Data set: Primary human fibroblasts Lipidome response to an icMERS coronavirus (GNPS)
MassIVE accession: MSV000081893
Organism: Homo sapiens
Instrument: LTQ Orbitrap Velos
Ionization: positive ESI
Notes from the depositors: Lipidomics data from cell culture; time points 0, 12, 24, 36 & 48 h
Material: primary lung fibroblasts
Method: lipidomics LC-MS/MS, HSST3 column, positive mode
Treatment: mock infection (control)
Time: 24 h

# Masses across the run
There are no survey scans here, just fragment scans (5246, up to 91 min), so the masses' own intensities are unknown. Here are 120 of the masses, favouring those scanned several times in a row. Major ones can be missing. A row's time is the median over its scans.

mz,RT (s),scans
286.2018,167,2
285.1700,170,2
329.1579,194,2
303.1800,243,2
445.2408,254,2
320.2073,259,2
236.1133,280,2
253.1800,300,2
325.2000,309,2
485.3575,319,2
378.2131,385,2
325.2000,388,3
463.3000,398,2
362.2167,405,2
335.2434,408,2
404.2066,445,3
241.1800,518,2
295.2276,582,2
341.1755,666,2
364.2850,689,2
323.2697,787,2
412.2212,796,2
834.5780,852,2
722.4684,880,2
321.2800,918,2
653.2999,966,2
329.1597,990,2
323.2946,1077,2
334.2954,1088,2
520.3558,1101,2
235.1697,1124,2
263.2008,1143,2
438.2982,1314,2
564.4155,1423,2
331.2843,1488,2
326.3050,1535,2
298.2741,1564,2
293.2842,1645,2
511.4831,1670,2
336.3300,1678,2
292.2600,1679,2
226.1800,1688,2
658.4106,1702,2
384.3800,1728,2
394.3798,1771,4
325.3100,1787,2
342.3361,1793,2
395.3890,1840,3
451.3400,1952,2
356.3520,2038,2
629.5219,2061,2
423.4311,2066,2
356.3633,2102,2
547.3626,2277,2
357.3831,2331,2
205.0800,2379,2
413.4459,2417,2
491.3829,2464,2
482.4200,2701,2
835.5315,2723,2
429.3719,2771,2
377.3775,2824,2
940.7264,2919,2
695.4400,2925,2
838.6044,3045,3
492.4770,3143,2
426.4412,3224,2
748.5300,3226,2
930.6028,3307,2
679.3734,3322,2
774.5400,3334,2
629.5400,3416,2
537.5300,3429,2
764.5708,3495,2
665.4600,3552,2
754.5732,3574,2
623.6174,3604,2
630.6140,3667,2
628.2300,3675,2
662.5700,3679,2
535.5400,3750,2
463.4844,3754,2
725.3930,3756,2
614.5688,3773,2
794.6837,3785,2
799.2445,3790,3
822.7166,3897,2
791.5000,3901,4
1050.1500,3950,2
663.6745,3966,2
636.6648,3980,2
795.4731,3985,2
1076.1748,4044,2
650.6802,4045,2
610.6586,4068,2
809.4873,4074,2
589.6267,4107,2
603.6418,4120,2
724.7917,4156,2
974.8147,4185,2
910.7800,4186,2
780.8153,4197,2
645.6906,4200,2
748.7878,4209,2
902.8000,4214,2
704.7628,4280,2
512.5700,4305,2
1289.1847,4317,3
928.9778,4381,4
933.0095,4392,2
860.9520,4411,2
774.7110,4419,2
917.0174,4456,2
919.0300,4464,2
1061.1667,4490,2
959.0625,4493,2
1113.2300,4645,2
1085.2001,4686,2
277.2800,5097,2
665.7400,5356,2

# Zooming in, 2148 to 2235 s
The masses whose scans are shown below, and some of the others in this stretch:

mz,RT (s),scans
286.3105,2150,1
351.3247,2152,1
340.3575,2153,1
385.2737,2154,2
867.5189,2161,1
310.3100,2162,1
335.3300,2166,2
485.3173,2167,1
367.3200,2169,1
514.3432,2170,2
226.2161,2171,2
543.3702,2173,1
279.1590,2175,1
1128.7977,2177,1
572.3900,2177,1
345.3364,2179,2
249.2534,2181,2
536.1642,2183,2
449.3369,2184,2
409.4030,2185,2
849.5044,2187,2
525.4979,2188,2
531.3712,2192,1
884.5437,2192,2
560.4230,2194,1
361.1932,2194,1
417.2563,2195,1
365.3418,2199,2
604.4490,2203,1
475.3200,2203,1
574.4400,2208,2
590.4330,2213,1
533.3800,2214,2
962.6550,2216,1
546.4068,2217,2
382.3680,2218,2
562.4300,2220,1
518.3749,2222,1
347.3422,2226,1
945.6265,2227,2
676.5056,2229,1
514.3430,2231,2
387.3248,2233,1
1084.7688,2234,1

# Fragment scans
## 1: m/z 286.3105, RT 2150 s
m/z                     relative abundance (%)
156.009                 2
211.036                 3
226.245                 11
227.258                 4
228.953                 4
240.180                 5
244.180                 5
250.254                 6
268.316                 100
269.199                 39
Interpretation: Best ion formula, uncertain: C18H40NO+. A better scan would help confirm this.

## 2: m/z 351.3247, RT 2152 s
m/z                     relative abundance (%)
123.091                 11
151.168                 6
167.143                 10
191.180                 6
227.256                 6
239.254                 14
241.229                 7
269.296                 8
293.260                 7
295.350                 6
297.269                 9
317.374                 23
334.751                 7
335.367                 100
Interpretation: Composition C23H43O2+; not identified further. A better scan would help confirm this. Much of the strong signal is not assigned to this ion.

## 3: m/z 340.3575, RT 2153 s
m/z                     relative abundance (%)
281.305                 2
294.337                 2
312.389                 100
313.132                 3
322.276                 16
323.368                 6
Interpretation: Composition C22H46NO+; not identified further. A better scan would help confirm this. Much of the strong signal is not assigned to this ion.

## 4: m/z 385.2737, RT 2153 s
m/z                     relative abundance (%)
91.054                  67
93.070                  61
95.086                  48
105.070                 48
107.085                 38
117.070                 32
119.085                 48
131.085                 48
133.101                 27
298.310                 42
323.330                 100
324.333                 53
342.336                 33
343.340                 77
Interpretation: Best ion formula, uncertain: C25H37O3+.
Peaks: 133.101: C10H13+; 131.085: C10H11+; 119.085: C9H11+; 117.070: C9H9+; 107.085: C8H11+; 105.070: C8H9+; 95.086: C7H11+; 93.070: C7H9+; 91.054: C7H7+

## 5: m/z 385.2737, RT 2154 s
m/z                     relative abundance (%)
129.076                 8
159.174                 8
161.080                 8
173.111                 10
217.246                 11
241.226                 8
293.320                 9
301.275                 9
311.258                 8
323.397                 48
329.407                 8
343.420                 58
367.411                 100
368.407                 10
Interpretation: Best ion formula, uncertain: C25H37O3+. A better scan would help confirm this.

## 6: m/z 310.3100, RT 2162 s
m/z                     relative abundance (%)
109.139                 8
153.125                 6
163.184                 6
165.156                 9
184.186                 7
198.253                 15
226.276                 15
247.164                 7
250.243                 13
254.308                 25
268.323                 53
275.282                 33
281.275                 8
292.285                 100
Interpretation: Best ion formula, uncertain: C20H40NO+. A better scan would help confirm this.

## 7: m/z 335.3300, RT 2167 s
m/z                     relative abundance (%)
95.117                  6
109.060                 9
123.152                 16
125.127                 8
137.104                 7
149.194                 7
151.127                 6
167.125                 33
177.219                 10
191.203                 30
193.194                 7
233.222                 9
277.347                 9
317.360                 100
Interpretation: Composition C23H43O+; not identified further. A better scan would help confirm this. Much of the strong signal is not assigned to this ion.

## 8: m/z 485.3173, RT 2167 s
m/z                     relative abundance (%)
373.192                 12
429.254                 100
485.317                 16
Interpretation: Best ion formula, uncertain: C30H46O3P+.
Peaks: 485.317: C30H46O3P+ precursor; 429.254: C26H38O3P+; 373.192: C22H30O3P+

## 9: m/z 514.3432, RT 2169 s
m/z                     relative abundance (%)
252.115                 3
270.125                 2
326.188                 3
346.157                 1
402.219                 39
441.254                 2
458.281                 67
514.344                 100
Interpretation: Losses from the precursor: C4H8 to 458.281. Ranked ion formulas (unconfirmed): C31H49NO3P+ 0.09.

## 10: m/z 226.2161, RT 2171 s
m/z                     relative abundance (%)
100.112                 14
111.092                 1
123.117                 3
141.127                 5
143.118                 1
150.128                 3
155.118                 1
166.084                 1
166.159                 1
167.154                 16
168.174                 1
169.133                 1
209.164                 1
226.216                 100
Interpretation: Best ion formula, uncertain: C14H28NO+. A better scan would help confirm this.
Peaks: 226.216: C14H28NO+ precursor; 168.174: C11H22N+; 166.159: C11H20N+; 141.127: C9H17O+; 123.117: C9H15+; 100.112: C6H14N+

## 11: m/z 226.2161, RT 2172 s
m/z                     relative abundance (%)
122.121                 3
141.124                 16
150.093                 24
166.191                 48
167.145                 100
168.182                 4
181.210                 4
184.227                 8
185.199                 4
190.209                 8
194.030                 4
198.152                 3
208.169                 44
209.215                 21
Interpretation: Best ion formula, uncertain: C14H28NO+. Much of the strong signal is not assigned to this ion.

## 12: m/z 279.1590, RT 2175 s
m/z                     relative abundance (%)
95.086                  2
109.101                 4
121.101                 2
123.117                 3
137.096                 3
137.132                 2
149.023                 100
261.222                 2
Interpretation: Tentative: Dibutyl phthalate (C16H22O4, [M+H]+), CCCCOC(=O)c1ccccc1C(=O)OCCCC, or a close isomer.
Peaks: 149.023: C8H5O3+; 137.132: C10H17+; 137.096: C9H13O+; 123.117: C9H15+; 121.101: C9H13+; 109.101: C8H13+; 95.086: C7H11+

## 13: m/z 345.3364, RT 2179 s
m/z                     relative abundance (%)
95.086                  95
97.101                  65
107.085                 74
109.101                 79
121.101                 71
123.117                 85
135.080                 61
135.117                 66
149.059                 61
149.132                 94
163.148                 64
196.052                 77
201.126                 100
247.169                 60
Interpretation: Low-mass fragments fit 135.117 C10H15+, 123.117 C9H15+, 121.101 C9H13+, 97.101 C7H13+, 95.086 C7H11+.

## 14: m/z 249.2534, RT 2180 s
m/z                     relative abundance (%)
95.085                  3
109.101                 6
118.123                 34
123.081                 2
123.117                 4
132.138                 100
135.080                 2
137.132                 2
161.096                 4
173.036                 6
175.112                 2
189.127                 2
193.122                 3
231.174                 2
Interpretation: Low-mass fragments fit 132.138 C7H18NO+, 118.123 C6H16NO+.

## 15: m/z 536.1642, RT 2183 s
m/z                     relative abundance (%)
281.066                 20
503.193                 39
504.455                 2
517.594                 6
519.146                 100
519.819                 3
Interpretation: Likely siloxane background ion. A better scan would help confirm this.

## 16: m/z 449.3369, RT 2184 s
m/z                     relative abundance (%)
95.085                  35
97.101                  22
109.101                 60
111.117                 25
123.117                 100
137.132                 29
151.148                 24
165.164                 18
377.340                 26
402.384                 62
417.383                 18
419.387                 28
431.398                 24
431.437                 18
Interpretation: Low-mass fragments fit 165.164 C12H21+, 137.132 C10H17+, 123.117 C9H15+, 111.117 C8H15+, 109.101 C8H13+, 97.101 C7H13+, 95.085 C7H11+.

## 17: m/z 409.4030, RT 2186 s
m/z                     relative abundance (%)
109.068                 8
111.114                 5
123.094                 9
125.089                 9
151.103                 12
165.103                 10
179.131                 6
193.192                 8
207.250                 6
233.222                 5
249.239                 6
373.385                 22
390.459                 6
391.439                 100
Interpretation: Composition C27H53O2+; not identified further. A better scan would help confirm this. Much of the strong signal is not assigned to this ion.

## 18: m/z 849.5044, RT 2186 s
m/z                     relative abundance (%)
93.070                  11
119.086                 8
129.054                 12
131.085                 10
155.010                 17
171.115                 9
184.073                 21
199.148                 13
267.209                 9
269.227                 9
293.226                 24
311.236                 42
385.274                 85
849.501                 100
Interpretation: Low-mass fragments fit 131.085 C10H11+, 119.086 C9H11+, 93.070 C7H9+.

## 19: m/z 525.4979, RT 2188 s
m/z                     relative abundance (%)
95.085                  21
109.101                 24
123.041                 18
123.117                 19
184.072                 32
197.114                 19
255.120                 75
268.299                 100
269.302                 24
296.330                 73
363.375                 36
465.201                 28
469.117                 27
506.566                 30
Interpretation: Low-mass fragments fit 123.117 C9H15+, 109.101 C8H13+.

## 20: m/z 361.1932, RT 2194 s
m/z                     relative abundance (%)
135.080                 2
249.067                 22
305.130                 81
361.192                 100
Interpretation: C21H30O3P+; most likely C21H29O3P as [M+H]+. No structure assigned.
Candidates for C21H29O3P [M+H]+, with the chance of each: CC(C)(C)c1ccc(OP(C)(=O)Oc2ccc(C(C)(C)C)cc2)cc1 20%; CC(C)(C)c1ccccc1OP(C)(=O)Oc1ccccc1C(C)(C)C (in silico) 4%; not listed 76%
Peaks: 361.192: C21H30O3P+ precursor; 305.130: C17H22O3P+; 249.067: C13H14O3P+

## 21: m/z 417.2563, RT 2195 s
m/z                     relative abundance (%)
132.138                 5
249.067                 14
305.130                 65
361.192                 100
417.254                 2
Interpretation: Losses from the precursor: C4H8 to 361.192. Low-mass fragments fit 132.138 C7H18NO+. Ranked ion formulas (unconfirmed): C24H37N2O2S+ 0.09.

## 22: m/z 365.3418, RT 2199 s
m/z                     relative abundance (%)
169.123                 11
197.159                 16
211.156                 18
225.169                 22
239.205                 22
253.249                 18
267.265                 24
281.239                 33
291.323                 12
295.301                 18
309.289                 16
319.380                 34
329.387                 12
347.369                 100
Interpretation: Composition C24H45O2+; not identified further. A better scan would help confirm this. Much of the strong signal is not assigned to this ion.

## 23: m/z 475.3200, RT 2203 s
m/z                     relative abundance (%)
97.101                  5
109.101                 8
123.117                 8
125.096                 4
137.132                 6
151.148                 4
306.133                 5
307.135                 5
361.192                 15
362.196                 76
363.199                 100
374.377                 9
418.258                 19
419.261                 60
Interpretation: Losses from the precursor: C4H8 to 419.261. Low-mass fragments fit 137.132 C10H17+, 123.117 C9H15+, 109.101 C8H13+.

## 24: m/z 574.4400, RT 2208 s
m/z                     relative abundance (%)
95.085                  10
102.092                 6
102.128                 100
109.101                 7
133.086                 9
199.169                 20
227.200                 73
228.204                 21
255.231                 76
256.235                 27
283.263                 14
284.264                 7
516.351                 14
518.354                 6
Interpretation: Low-mass fragments fit 109.101 C8H13+, 102.128 C6H16N+, 95.085 C7H11+.

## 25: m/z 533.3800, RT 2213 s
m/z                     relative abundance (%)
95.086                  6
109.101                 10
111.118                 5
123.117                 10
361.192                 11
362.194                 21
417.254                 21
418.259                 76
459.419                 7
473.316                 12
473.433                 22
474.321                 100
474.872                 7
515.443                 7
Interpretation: Low-mass fragments fit 123.117 C9H15+, 111.118 C8H15+, 109.101 C8H13+, 95.086 C7H11+.

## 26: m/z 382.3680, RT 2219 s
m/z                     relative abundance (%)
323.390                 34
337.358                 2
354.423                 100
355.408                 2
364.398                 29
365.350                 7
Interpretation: Best ion formula, uncertain: C24H48NO2+. A better scan would help confirm this. Much of the strong signal is not assigned to this ion.

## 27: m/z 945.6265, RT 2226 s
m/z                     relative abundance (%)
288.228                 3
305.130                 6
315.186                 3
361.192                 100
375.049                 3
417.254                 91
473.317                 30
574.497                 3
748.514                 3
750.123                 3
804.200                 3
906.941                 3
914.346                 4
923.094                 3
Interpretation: Best ion formula, uncertain: C58H91O6P2+.
Candidates for C29H45O3P [2M+H]+, with the chance of each: bis(2,4-ditert-butylphenyl) methyl phosphite, COP(Oc1ccc(C(C)(C)C)cc1C(C)(C)C)Oc1ccc(C(C)(C)C)cc1C(C)(C)C 29%; CC(C)(C)c1ccc(OP(C)(=O)Oc2ccc(C(C)(C)C)cc2C(C)(C)C)c(C(C)(C)C)c1 11%; not listed 60%

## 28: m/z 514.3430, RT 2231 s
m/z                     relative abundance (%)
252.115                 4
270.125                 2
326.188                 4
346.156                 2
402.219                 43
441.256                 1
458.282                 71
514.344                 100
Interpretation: Losses from the precursor: C4H8 to 458.282. Ranked ion formulas (unconfirmed): C33H44N3O2+ 0.12.

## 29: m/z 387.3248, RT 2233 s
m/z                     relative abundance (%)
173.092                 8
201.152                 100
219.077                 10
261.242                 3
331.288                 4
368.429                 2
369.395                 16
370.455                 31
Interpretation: Best ion formula, uncertain: C24H44NaO2+. This ion alone may not settle the call.

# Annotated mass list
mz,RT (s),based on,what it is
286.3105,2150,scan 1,tentatively C18H40NO+
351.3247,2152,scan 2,probably C23H43O2+ (the spectrum may be mixed)
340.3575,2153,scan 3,probably C22H46NO+ (the spectrum may be mixed)
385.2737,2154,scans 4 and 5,tentatively C25H37O3+
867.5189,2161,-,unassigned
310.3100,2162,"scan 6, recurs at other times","tentatively C20H40NO+ (perhaps background, or a peak's tail)"
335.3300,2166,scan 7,probably C23H43O+ (the spectrum may be mixed)
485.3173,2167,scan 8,tentatively C30H46O3P+
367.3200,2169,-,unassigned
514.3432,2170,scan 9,unassigned
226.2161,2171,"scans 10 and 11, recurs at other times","tentatively C14H28NO+ (perhaps background, or a peak's tail)"
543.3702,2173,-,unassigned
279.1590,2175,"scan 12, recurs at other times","tentatively Dibutyl phthalate or an isomer, C16H22O4 [M+H]+, usually a lab contaminant (perhaps background, or a peak's tail)"
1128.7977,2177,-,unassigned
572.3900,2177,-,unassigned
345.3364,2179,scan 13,unassigned
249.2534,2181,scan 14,unassigned
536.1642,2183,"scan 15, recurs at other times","probably a siloxane background ion (perhaps background, or a peak's tail)"
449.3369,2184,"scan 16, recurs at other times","unassigned (perhaps background, or a peak's tail)"
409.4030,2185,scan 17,probably C27H53O2+ (the spectrum may be mixed)
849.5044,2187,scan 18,unassigned
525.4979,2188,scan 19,unassigned
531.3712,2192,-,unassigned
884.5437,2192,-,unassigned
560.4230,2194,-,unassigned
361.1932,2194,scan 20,probably C21H29O3P [M+H]+
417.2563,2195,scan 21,unassigned
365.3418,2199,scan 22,probably C24H45O2+ (the spectrum may be mixed)
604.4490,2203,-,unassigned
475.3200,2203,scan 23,unassigned
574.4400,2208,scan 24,unassigned
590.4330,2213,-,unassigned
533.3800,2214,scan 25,unassigned
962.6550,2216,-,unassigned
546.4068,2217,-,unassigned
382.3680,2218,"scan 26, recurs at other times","tentatively C24H48NO2+ (the spectrum may be mixed) (perhaps background, or a peak's tail)"
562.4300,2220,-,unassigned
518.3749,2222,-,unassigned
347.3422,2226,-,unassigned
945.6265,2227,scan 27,tentatively C58H91O6P2+
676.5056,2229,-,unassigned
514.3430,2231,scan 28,unassigned
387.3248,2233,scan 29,tentatively C24H44NaO2+
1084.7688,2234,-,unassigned